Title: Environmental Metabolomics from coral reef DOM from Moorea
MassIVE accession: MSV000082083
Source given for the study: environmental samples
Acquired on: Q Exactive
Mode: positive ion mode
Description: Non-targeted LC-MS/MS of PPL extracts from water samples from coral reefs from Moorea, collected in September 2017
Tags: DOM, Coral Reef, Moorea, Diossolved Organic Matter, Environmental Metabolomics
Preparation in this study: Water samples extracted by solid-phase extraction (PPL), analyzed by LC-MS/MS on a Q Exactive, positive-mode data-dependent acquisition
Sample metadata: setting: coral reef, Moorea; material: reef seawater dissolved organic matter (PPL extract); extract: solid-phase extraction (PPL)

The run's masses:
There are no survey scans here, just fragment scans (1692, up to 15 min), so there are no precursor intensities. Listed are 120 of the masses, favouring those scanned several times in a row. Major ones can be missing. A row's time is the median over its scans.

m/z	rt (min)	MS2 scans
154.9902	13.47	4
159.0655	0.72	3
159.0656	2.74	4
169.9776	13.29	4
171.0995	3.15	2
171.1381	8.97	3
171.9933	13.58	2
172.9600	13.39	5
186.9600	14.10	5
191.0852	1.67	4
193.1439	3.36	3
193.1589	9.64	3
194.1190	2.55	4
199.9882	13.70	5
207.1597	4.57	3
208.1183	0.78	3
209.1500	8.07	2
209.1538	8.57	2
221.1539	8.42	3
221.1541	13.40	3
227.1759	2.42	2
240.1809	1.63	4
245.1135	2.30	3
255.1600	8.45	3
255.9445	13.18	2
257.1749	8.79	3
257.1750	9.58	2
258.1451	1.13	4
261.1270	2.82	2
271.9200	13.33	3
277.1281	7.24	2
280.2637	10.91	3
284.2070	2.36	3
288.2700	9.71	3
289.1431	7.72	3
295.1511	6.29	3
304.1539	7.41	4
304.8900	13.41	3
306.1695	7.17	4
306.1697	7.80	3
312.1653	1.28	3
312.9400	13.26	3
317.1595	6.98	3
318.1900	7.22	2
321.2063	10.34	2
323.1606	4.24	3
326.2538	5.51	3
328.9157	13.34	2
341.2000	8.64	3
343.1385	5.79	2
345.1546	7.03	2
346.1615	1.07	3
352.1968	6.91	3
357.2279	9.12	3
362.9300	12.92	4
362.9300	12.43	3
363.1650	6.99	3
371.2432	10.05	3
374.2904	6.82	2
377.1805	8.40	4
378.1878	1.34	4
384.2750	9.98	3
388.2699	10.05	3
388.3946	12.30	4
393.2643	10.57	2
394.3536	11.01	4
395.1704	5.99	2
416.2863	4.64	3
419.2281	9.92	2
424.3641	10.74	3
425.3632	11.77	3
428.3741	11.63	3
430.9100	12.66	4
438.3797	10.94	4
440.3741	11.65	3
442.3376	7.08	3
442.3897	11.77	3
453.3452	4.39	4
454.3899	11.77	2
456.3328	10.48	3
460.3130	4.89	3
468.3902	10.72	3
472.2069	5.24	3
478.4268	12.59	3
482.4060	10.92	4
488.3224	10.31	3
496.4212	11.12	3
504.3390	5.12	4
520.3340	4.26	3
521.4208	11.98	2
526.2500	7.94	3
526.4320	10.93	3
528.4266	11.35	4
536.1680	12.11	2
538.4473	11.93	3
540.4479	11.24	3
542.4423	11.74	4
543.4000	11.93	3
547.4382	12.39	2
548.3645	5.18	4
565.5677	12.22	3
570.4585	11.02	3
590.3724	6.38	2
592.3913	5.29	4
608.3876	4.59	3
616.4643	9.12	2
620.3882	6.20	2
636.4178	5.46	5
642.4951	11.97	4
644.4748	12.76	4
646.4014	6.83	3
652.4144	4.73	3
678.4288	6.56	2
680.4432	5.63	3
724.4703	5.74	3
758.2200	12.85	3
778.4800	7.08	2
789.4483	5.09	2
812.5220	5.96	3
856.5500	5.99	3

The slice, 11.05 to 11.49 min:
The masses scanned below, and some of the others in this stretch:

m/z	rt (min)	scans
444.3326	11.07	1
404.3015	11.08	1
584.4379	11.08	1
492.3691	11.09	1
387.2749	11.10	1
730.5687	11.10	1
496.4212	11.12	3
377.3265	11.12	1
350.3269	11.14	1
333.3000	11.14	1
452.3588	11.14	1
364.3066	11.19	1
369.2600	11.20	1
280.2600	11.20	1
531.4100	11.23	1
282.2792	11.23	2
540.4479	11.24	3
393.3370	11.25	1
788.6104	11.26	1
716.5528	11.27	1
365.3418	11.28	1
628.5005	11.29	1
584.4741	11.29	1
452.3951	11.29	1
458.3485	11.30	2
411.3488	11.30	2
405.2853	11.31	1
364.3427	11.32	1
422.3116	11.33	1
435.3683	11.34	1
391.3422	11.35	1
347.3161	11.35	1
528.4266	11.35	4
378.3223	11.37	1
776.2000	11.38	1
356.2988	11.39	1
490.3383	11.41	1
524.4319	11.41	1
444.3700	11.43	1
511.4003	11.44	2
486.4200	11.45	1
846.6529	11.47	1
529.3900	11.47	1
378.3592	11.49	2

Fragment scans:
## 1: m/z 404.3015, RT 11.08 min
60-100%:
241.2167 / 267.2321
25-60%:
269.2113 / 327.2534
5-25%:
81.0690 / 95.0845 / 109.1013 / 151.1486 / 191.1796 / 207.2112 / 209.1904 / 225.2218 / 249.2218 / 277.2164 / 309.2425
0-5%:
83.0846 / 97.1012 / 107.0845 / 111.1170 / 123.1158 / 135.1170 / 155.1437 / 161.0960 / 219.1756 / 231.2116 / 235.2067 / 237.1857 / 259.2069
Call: Ion C21H42NO6+, likely [M+NH4]+ of C21H38O6; structure open. (p = 0.99).
Peak assignments:
  81.0690 C6H9+
  109.1013 C8H13+
  151.1486 C11H19+
  191.1796 C14H23+
  207.2112 C15H27+
  209.1904 C14H25O+
  225.2218 C15H29O+
  241.2167 C15H29O2+
  267.2321 C17H31O2+
  269.2113 C16H29O3+
  277.2164 C18H29O2+
  309.2425 C19H33O3+
  327.2534 C19H35O4+ (loss of C2H7NO2)

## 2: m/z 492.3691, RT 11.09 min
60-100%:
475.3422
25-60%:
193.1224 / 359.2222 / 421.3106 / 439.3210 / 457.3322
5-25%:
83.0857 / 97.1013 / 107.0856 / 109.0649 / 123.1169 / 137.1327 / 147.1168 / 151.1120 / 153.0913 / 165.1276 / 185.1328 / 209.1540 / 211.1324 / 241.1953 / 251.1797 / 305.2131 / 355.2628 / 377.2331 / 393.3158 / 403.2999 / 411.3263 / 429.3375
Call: Ion C29H50NO5+, likely [M+NH4]+ of C29H46O5; structure open. (p = 0.97).
Peak assignments:
  83.0857 C6H11+
  97.1013 C7H13+
  107.0856 C8H11+
  109.0649 C7H9O+
  123.1169 C9H15+
  137.1327 C10H17+
  147.1168 C11H15+
  151.1120 C10H15O+
  153.0913 C9H13O2+
  165.1276 C11H17O+
  185.1328 C14H17+
  193.1224 C12H17O2+
  209.1540 C13H21O2+
  211.1324 C12H19O3+
  241.1953 C18H25+
  251.1797 C19H23+
  305.2131 C19H29O3+
  377.2331 C22H33O5+
  393.3158 C28H41O+
  403.2999 C29H39O+
  411.3263 C28H43O2+
  421.3106 C29H41O2+
  429.3375 C28H45O3+ (loss of CH5NO2)
  439.3210 C29H43O3+ (loss of 2 H2O + NH3)
  457.3322 C29H45O4+ (loss of H2O + NH3)
  475.3422 C29H47O5+ (loss of NH3)

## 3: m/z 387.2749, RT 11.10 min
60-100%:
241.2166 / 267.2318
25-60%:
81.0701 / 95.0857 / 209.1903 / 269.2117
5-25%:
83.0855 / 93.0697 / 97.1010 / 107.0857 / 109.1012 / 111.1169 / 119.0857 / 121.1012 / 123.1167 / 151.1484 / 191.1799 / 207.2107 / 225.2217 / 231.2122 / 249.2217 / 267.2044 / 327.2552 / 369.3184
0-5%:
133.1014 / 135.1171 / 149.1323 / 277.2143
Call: Appears at about the same time as scan 1, and together they fit one molecule, C21H38O6, as [M+NH4]+ there and [M+H]+ here. That would make the ion C21H39O6+.
Peak assignments:
  81.0701 C6H9+
  83.0855 C6H11+
  93.0697 C7H9+
  95.0857 C7H11+
  97.1010 C7H13+
  107.0857 C8H11+
  109.1012 C8H13+
  111.1169 C8H15+
  119.0857 C9H11+
  121.1012 C9H13+
  123.1167 C9H15+
  133.1014 C10H13+
  151.1484 C11H19+
  191.1799 C14H23+
  207.2107 C15H27+
  209.1903 C14H25O+
  225.2217 C15H29O+
  241.2166 C15H29O2+
  249.2217 C17H29O+
  267.2318 C17H31O2+
  269.2117 C16H29O3+
  327.2552 C19H35O4+ (loss of C2H4O2)

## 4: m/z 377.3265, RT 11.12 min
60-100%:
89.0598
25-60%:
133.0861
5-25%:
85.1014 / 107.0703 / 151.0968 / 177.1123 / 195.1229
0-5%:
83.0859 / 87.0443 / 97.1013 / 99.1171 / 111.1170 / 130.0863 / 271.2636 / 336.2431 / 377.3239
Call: Ion C21H45O5+, likely [M+H]+ of C21H44O5; structure open. (p = 0.99). Likely class: Organooxygen compounds.
Peak assignments:
  85.1014 C6H13+
  107.0703 C4H11O3+
  151.0968 C6H15O4+
  195.1229 C8H19O5+
  377.3239 precursor
Chance of each structure for C21H44O5 [M+H]+:
  2-[2-[2-(2-tridecoxyethoxy)ethoxy]ethoxy]ethanol, CCCCCCCCCCCCCOCCOCCOCCOCCO 43%
  2-[2-[2-[2-(11-methyldodecoxy)ethoxy]ethoxy]ethoxy]ethanol, CC(C)CCCCCCCCCCOCCOCCOCCOCCO 5%
  not listed 52%

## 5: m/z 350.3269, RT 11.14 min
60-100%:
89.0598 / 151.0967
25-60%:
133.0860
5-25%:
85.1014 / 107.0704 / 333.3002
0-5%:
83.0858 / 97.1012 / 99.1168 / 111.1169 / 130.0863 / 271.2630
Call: Ion C19H44NO4+, likely [M+NH4]+ of C19H40O4; structure open. (p = 0.93). Likely class: Organooxygen compounds.
Peak assignments:
  85.1014 C6H13+
  107.0704 C4H11O3+
  151.0967 C6H15O4+
  333.3002 C19H41O4+ (loss of NH3)
Chance of each structure for C19H40O4 [M+NH4]+:
  2-[2-(2-tridecoxyethoxy)ethoxy]ethanol, CCCCCCCCCCCCCOCCOCCOCCO 50%
  2-[2-(2-tridecan-2-yloxyethoxy)ethoxy]ethanol, CCCCCCCCCCCC(C)OCCOCCOCCO 9%
  not listed 41%

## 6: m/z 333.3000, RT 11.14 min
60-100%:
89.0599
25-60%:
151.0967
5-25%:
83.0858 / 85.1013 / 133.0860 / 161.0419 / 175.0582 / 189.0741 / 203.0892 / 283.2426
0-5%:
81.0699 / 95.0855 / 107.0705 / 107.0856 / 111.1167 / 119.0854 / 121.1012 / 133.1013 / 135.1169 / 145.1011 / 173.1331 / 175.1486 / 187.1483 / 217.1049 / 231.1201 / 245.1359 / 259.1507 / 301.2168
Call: Appears at about the same time as scan 5, and the two masses fit one molecule, C19H40O4, as [M+NH4]+ there and [M+H]+ here. Tentatively 2-[2-(2-tridecoxyethoxy)ethoxy]ethanol, CCCCCCCCCCCCCOCCOCCOCCO or a related isomer (C19H40O4, [M+H]+). (p = 0.51). Likely class: Organooxygen compounds.
Peak assignments:
  83.0858 C6H11+
  85.1013 C6H13+
  95.0855 C7H11+
  107.0705 C4H11O3+
  151.0967 C6H15O4+
Chance of each structure for C19H40O4 [M+H]+:
  2-[2-(2-tridecoxyethoxy)ethoxy]ethanol, CCCCCCCCCCCCCOCCOCCOCCO 18%
  not listed 82%

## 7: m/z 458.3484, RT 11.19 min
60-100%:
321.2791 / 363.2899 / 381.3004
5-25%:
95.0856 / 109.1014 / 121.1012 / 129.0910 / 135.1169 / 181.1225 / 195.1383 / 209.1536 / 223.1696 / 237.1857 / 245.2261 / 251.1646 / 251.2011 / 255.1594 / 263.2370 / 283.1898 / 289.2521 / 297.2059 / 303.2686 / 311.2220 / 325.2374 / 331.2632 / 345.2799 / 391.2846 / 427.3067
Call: Ion C25H48NO6+, likely [M+NH4]+ of C25H44O6; structure open. (p = 0.99).
Peak assignments:
  95.0856 C7H11+
  109.1014 C8H13+
  121.1012 C9H13+
  129.0910 C7H13O2+
  135.1169 C10H15+
  181.1225 C11H17O2+
  195.1383 C12H19O2+
  209.1536 C13H21O2+
  223.1696 C14H23O2+
  237.1857 C15H25O2+
  245.2261 C18H29+
  251.1646 C15H23O3+
  251.2011 C16H27O2+
  255.1594 C14H23O4+
  263.2370 C18H31O+
  283.1898 C16H27O4+
  297.2059 C17H29O4+
  311.2220 C18H31O4+
  321.2791 C21H37O2+
  325.2374 C19H33O4+
  331.2632 C22H35O2+
  345.2799 C23H37O2+
  363.2899 C23H39O3+
  381.3004 C23H41O4+ (loss of C2H7NO2)
  391.2846 C24H39O4+
  427.3067 C24H43O6+ (loss of CH5N)

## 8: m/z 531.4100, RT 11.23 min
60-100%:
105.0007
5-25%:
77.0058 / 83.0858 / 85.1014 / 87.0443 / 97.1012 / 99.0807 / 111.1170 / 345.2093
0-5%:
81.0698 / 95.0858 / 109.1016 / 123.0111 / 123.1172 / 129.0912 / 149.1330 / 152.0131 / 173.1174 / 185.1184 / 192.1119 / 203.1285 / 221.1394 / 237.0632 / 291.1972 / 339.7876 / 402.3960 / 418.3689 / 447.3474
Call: Ion C30H59O5S+, likely [M+H]+ of C30H58O5S; structure open. (p = 0.94). Likely class: Carboxylic acids and derivatives.
Peak assignments:
  77.0058 C2H5OS+
  83.0858 C6H11+
  85.1014 C6H13+
  87.0443 C4H7O2+
  97.1012 C7H13+
  99.0807 C6H11O+
  105.0007 C3H5O2S+
  111.1170 C8H15+
  123.0111 C3H7O3S+
  173.1174 C9H17O3+
  345.2093 C18H33O4S+

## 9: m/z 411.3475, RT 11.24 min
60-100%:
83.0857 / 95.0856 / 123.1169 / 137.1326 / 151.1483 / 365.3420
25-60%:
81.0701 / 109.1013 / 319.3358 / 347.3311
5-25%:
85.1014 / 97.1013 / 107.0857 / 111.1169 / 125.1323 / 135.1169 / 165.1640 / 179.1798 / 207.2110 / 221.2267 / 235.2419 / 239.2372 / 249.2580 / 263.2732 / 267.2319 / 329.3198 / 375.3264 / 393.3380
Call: Ion C25H47O4+, likely [M+H]+ of C25H46O4; structure open. (p = 0.89).
Peak assignments:
  81.0701 C6H9+
  83.0857 C6H11+
  85.1014 C6H13+
  95.0856 C7H11+
  97.1013 C7H13+
  107.0857 C8H11+
  109.1013 C8H13+
  111.1169 C8H15+
  123.1169 C9H15+
  125.1323 C9H17+
  135.1169 C10H15+
  137.1326 C10H17+
  151.1483 C11H19+
  165.1640 C12H21+
  179.1798 C13H23+
  207.2110 C15H27+
  221.2267 C16H29+
  235.2419 C17H31+
  239.2372 C16H31O+
  249.2580 C18H33+
  263.2732 C19H35+
  267.2319 C17H31O2+
  319.3358 C23H43+ (loss of C2H4O4)
  329.3198 C24H41+
  347.3311 C24H43O+ (loss of CH2O2 + H2O)
  365.3420 C24H45O2+ (loss of CH2O2)
  375.3264 C25H43O2+ (loss of 2 H2O)
  393.3380 C25H45O3+ (loss of H2O)

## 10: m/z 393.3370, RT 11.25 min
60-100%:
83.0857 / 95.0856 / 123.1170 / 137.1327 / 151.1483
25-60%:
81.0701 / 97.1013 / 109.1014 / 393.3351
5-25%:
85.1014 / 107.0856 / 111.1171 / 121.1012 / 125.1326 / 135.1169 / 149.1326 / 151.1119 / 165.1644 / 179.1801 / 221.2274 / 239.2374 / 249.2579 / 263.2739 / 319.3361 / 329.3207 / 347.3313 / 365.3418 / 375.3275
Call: Elutes with scan 9, and together they fit one molecule, C25H46O4, as [M+H]+ there and [M+H-H2O]+ here. That would make the ion C25H45O3+.
Peak assignments:
  81.0701 C6H9+
  83.0857 C6H11+
  85.1014 C6H13+
  95.0856 C7H11+
  97.1013 C7H13+
  107.0856 C8H11+
  109.1014 C8H13+
  111.1171 C8H15+
  121.1012 C9H13+
  123.1170 C9H15+
  125.1326 C9H17+
  135.1169 C10H15+
  137.1327 C10H17+
  149.1326 C11H17+
  151.1119 C10H15O+
  151.1483 C11H19+
  165.1644 C12H21+
  179.1801 C13H23+
  221.2274 C16H29+
  239.2374 C16H31O+
  249.2579 C18H33+
  263.2739 C19H35+
  319.3361 C23H43+ (loss of C2H2O3)
  329.3207 C24H41+ (loss of CH2O2 + H2O)
  347.3313 C24H43O+ (loss of CH2O2)
  365.3418 C24H45O2+ (loss of CO)
  375.3275 C25H43O2+ (loss of H2O)
  393.3351 precursor

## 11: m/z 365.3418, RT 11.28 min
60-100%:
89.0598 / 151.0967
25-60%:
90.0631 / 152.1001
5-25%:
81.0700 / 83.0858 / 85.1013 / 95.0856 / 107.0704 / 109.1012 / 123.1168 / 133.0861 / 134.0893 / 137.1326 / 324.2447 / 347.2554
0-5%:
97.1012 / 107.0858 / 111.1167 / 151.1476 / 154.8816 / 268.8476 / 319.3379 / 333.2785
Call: The ion is C24H45O2+. A better scan would help confirm this. (p = 0.98).
Peak assignments:
  81.0700 C6H9+
  83.0858 C6H11+
  85.1013 C6H13+
  95.0856 C7H11+
  107.0858 C8H11+
  109.1012 C8H13+
  123.1168 C9H15+
  137.1326 C10H17+

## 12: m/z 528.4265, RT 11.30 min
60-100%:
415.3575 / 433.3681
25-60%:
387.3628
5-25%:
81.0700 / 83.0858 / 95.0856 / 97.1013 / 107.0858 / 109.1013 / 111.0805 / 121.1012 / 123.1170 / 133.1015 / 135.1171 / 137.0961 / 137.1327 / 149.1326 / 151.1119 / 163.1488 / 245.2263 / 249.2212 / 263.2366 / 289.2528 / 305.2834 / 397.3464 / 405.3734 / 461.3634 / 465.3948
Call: Ion C30H58NO6+, likely [M+NH4]+ of C30H54O6; structure open. (p = 1.00).
Peak assignments:
  81.0700 C6H9+
  83.0858 C6H11+
  95.0856 C7H11+
  97.1013 C7H13+
  107.0858 C8H11+
  109.1013 C8H13+
  111.0805 C7H11O+
  121.1012 C9H13+
  123.1170 C9H15+
  133.1015 C10H13+
  135.1171 C10H15+
  137.0961 C9H13O+
  137.1327 C10H17+
  149.1326 C11H17+
  151.1119 C10H15O+
  163.1488 C12H19+
  245.2263 C18H29+
  249.2212 C17H29O+
  263.2366 C18H31O+
  289.2528 C20H33O+
  305.2834 C21H37O+
  387.3628 C27H47O+
  397.3464 C28H45O+
  405.3734 C27H49O2+
  415.3575 C28H47O2+
  433.3681 C28H49O3+
  461.3634 C29H49O4+
  465.3948 C29H53O4+ (loss of CH5NO2)

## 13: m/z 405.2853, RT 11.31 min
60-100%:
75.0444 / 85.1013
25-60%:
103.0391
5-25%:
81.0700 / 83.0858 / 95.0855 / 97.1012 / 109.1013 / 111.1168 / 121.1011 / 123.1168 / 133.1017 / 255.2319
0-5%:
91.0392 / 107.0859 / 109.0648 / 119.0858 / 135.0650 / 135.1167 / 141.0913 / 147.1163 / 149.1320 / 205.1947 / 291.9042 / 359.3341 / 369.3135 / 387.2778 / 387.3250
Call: Best ion formula, uncertain: C21H41O7+. (p = 0.56).
Peak assignments:
  75.0444 C3H7O2+
  81.0700 C6H9+
  83.0858 C6H11+
  85.1013 C6H13+
  95.0855 C7H11+
  97.1012 C7H13+
  103.0391 C4H7O3+
  107.0859 C8H11+
  109.1013 C8H13+
  111.1168 C8H15+
  121.1011 C9H13+
  123.1168 C9H15+
  133.1017 C10H13+
  135.0650 C5H11O4+
  135.1167 C10H15+
  147.1163 C11H15+
  255.2319 C16H31O2+

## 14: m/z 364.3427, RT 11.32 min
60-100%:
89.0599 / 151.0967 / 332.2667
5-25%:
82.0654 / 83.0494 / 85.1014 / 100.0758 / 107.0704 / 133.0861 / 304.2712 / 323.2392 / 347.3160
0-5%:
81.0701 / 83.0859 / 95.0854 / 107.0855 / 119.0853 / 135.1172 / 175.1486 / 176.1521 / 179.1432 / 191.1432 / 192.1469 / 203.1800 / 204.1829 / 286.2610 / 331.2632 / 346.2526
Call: The ion is C20H46NO4+. (p = 1.00). Likely class: Organooxygen compounds.
Peak assignments:
  83.0494 C5H7O+
  85.1014 C6H13+
  107.0704 C4H11O3+
  151.0967 C6H15O4+
  347.3160 C20H43O4+ (loss of NH3)

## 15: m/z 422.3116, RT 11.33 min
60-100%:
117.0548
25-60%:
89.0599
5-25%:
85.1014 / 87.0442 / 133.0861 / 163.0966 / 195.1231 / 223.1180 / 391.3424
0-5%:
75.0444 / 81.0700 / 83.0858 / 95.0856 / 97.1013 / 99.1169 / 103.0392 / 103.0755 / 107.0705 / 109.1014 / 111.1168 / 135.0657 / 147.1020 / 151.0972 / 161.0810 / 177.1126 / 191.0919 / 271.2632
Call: Tentatively CCCCCCCCCCCC(=O)OCCOCCOCCOCC(=O)OC or a related isomer (C21H40O7, [M+NH4]+). (p = 0.50).
Peak assignments:
  75.0444 C3H7O2+
  85.1014 C6H13+
  87.0442 C4H7O2+
  89.0599 C4H9O2+
  103.0392 C4H7O3+
  117.0548 C5H9O3+
  133.0861 C6H13O3+
  163.0966 C7H15O4+
  195.1231 C8H19O5+
  223.1180 C9H19O6+
Chance of each structure for C21H40O7 [M+NH4]+:
  CCCCCCCCCCCC(=O)OCCOCCOCCOCC(=O)OC 14%
  not listed 86%

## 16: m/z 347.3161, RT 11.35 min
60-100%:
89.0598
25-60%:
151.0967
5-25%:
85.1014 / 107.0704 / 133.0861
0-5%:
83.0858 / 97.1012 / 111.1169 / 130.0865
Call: [M+H]+ of C20H42O4; probably 2-[2-(2-tetradecoxyethoxy)ethoxy]ethanol, CCCCCCCCCCCCCCOCCOCCOCCO or a near isomer. (p = 0.72).
Peak assignments:
  85.1014 C6H13+
  107.0704 C4H11O3+
  151.0967 C6H15O4+

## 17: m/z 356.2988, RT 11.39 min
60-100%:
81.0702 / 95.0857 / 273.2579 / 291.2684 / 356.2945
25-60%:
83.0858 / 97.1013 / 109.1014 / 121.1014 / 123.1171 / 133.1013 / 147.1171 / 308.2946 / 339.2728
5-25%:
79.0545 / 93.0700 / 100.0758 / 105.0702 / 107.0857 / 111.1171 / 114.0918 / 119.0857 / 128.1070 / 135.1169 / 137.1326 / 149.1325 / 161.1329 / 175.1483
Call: Formula only (level 4): C21H41NOS, [M+H]+.
Peak assignments:
  79.0545 C6H7+
  81.0702 C6H9+
  83.0858 C6H11+
  93.0700 C7H9+
  95.0857 C7H11+
  97.1013 C7H13+
  100.0758 C5H10NO+
  105.0702 C8H9+
  107.0857 C8H11+
  109.1014 C8H13+
  111.1171 C8H15+
  114.0918 C6H12NO+
  119.0857 C9H11+
  121.1014 C9H13+
  123.1171 C9H15+
  128.1070 C7H14NO+
  133.1013 C10H13+
  135.1169 C10H15+
  137.1326 C10H17+
  147.1171 C11H15+
  149.1325 C11H17+
  161.1329 C12H17+
  175.1483 C13H19+
  273.2579 C20H33+
  291.2684 C20H35O+
  308.2946 C20H38NO+ (loss of CH4S)
  339.2728 C21H39OS+ (loss of NH3)

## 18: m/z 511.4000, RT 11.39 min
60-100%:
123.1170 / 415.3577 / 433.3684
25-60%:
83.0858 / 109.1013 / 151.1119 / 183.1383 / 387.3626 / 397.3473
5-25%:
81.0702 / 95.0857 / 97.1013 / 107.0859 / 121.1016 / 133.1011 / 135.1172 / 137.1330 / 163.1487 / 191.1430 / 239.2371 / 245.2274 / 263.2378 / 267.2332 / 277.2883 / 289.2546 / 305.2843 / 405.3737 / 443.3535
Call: Ion C30H55O6+, likely [M+H]+ of C30H54O6; structure open. (p = 0.96).
Peak assignments:
  81.0702 C6H9+
  83.0858 C6H11+
  95.0857 C7H11+
  97.1013 C7H13+
  107.0859 C8H11+
  109.1013 C8H13+
  121.1016 C9H13+
  123.1170 C9H15+
  133.1011 C10H13+
  135.1172 C10H15+
  137.1330 C10H17+
  151.1119 C10H15O+
  163.1487 C12H19+
  183.1383 C11H19O2+
  191.1430 C13H19O+
  239.2371 C16H31O+
  245.2274 C18H29+
  263.2378 C18H31O+
  267.2332 C17H31O2+
  277.2883 C20H37+
  289.2546 C20H33O+
  305.2843 C21H37O+
  387.3626 C27H47O+
  397.3473 C28H45O+
  405.3737 C27H49O2+
  415.3577 C28H47O2+
  433.3684 C28H49O3+ (loss of C2H6O3)
  443.3535 C29H47O3+

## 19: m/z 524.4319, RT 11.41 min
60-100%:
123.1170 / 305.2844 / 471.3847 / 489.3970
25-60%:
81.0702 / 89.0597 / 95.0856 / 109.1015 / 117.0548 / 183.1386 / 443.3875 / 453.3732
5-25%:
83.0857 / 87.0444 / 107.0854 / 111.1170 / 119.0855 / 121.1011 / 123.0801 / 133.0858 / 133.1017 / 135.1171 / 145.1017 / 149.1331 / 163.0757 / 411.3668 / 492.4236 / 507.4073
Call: Ion C31H58NO5+, likely [M+NH4]+ of C31H54O5; structure open. (p = 0.90).
Peak assignments:
  81.0702 C6H9+
  83.0857 C6H11+
  87.0444 C4H7O2+
  95.0856 C7H11+
  107.0854 C8H11+
  109.1015 C8H13+
  111.1170 C8H15+
  117.0548 C5H9O3+
  119.0855 C9H11+
  121.1011 C9H13+
  123.0801 C8H11O+
  123.1170 C9H15+
  133.1017 C10H13+
  135.1171 C10H15+
  145.1017 C11H13+
  149.1331 C11H17+
  163.0757 C10H11O2+
  183.1386 C11H19O2+
  305.2844 C21H37O+
  443.3875 C30H51O2+
  453.3732 C31H49O2+
  471.3847 C31H51O3+ (loss of 2 H2O + NH3)
  489.3970 C31H53O4+ (loss of H2O + NH3)
  507.4073 C31H55O5+ (loss of NH3)

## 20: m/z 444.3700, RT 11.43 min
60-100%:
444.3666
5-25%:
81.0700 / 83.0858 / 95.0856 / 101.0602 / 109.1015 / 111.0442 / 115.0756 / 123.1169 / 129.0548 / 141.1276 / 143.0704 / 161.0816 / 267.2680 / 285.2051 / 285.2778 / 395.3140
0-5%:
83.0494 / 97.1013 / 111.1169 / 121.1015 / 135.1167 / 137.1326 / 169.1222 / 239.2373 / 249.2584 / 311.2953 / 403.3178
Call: Best ion formula, uncertain: C25H50NO5+. (p = 0.85).
Peak assignments:
  81.0700 C6H9+
  83.0494 C5H7O+
  83.0858 C6H11+
  95.0856 C7H11+
  97.1013 C7H13+
  101.0602 C5H9O2+
  109.1015 C8H13+
  111.0442 C6H7O2+
  111.1169 C8H15+
  115.0756 C6H11O2+
  121.1015 C9H13+
  123.1169 C9H15+
  129.0548 C6H9O3+
  135.1167 C10H15+
  137.1326 C10H17+
  141.1276 C9H17O+
  143.0704 C7H11O3+
  161.0816 C7H13O4+
  169.1222 C10H17O2+
  239.2373 C16H31O+
  249.2584 C18H33+
  267.2680 C18H35O+
  285.2051 C16H29O4+
  285.2778 C18H37O2+
  311.2953 C20H39O2+
  395.3140 C24H43O4+
  444.3666 precursor

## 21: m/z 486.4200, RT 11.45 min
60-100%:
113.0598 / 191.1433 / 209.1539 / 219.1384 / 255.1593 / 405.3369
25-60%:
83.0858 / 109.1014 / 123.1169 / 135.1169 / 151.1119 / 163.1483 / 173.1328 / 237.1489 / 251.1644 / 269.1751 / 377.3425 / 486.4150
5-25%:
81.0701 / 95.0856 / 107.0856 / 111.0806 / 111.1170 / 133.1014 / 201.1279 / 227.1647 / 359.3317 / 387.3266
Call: Small ions: 173.1328 C13H17+, 163.1483 C12H19+, 135.1169 C10H15+, 133.1014 C10H13+, 123.1169 C9H15+, 111.1170 C8H15+, 109.1014 C8H13+, 107.0856 C8H11+, 95.0856 C7H11+, 83.0858 C6H11+, 81.0701 C6H9+.

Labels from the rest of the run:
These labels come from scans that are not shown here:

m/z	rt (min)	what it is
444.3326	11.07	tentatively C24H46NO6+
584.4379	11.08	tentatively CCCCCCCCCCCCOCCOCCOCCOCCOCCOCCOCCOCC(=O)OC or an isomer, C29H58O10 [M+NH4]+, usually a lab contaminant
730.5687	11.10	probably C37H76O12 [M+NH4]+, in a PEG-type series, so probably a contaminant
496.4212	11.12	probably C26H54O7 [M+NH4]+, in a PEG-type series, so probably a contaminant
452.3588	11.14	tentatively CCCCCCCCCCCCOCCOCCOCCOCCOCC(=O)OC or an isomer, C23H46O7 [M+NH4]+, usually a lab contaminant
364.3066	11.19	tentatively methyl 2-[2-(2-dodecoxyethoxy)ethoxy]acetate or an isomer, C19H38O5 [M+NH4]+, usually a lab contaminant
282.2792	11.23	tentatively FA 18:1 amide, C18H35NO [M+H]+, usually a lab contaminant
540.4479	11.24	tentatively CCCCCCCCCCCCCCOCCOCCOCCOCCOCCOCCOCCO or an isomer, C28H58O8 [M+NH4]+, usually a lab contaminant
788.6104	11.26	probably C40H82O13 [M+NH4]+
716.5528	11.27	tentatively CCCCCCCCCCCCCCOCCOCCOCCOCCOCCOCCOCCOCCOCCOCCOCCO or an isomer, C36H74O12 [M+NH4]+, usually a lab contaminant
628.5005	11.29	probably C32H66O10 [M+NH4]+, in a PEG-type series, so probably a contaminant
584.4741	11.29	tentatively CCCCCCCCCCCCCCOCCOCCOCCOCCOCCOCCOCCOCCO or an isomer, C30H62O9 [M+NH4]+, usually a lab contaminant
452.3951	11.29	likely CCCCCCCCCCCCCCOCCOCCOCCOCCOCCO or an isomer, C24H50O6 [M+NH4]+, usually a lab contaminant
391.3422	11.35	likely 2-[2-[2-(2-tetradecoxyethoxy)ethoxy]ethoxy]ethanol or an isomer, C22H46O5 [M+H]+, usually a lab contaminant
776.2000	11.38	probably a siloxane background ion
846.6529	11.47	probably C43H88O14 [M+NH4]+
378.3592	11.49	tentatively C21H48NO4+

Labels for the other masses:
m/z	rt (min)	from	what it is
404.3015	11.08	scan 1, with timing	probably [M+NH4]+ of the molecule that gives 387.2749 (C21H38O6)
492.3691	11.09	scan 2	probably C29H46O5 [M+NH4]+
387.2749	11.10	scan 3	probably C21H38O6 [M+H]+
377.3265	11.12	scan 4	probably C21H44O5 [M+H]+
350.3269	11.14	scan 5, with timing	probably [M+NH4]+ of the molecule that gives 333.3000 (tentatively 2-[2-(2-tridecoxyethoxy)ethoxy]ethanol or an isomer), usually a lab contaminant
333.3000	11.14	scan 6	tentatively 2-[2-(2-tridecoxyethoxy)ethoxy]ethanol or an isomer, C19H40O4 [M+H]+, usually a lab contaminant
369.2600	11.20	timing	probably [M+Na]+ of the molecule that gives 364.3066 (tentatively methyl 2-[2-(2-dodecoxyethoxy)ethoxy]acetate or an isomer), usually a lab contaminant
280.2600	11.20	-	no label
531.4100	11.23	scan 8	probably C30H58O5S [M+H]+
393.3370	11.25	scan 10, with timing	probably [M+H-H2O]+ of the molecule that gives 411.3488 (C25H46O4)
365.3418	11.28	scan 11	probably C24H45O2+
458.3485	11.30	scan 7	probably C25H44O6 [M+NH4]+
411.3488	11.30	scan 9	probably C25H46O4 [M+H]+
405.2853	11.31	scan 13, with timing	probably [M+H]+ of the molecule that gives 422.3116 (tentatively CCCCCCCCCCCC(=O)OCCOCCOCCOCC(=O)OC or an isomer), usually a lab contaminant
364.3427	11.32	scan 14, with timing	probably [M+NH4]+ of the molecule that gives 347.3161 (likely 2-[2-(2-tetradecoxyethoxy)ethoxy]ethanol or an isomer), usually a lab contaminant
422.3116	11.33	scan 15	tentatively CCCCCCCCCCCC(=O)OCCOCCOCCOCC(=O)OC or an isomer, C21H40O7 [M+NH4]+, usually a lab contaminant
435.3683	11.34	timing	probably [M+H]+ of the molecule that gives 452.3951 (likely CCCCCCCCCCCCCCOCCOCCOCCOCCOCCO or an isomer), usually a lab contaminant
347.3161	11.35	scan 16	likely 2-[2-(2-tetradecoxyethoxy)ethoxy]ethanol or an isomer, C20H42O4 [M+H]+, usually a lab contaminant
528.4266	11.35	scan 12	probably C30H54O6 [M+NH4]+
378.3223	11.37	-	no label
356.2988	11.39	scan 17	probably C21H41NOS [M+H]+
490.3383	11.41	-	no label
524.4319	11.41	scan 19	probably C31H54O5 [M+NH4]+
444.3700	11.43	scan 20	tentatively C25H50NO5+
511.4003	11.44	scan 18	probably C30H54O6 [M+H]+
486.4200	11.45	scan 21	no label
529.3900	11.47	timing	probably [M+Na]+ of the molecule that gives 524.4319 (C31H54O5)

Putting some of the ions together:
- At 11.10 min, 2 masses probably come from one molecule, C21H38O6: 387.2749 [M+H]+ and 404.3015 [M+NH4]+.
- At 11.14 min, 2 masses probably come from one molecule, tentatively 2-[2-(2-tridecoxyethoxy)ethoxy]ethanol or an isomer (C19H40O4), usually a lab contaminant: 333.3000 [M+H]+ and 350.3269 [M+NH4]+.
- At 11.19 min, 2 masses probably come from one molecule, tentatively methyl 2-[2-(2-dodecoxyethoxy)ethoxy]acetate or an isomer (C19H38O5), usually a lab contaminant: 364.3066 [M+NH4]+ and 369.2600 [M+Na]+.
- At 11.29 min, 2 masses probably come from one molecule, likely CCCCCCCCCCCCCCOCCOCCOCCOCCOCCO or an isomer (C24H50O6), usually a lab contaminant: 452.3951 [M+NH4]+ and 435.3683 [M+H]+.
- At 11.30 min, 2 masses probably come from one molecule, C25H46O4: 411.3488 [M+H]+ and 393.3370 [M+H-H2O]+.
- At 11.33 min, 2 masses probably come from one molecule, tentatively CCCCCCCCCCCC(=O)OCCOCCOCCOCC(=O)OC or an isomer (C21H40O7), usually a lab contaminant: 422.3116 [M+NH4]+ and 405.2853 [M+H]+.
- At 11.35 min, 2 masses probably come from one molecule, likely 2-[2-(2-tetradecoxyethoxy)ethoxy]ethanol or an isomer (C20H42O4), usually a lab contaminant: 347.3161 [M+H]+ and 364.3427 [M+NH4]+.
- At 11.41 min, 2 masses probably come from one molecule, C31H54O5: 524.4319 [M+NH4]+ and 529.3900 [M+Na]+.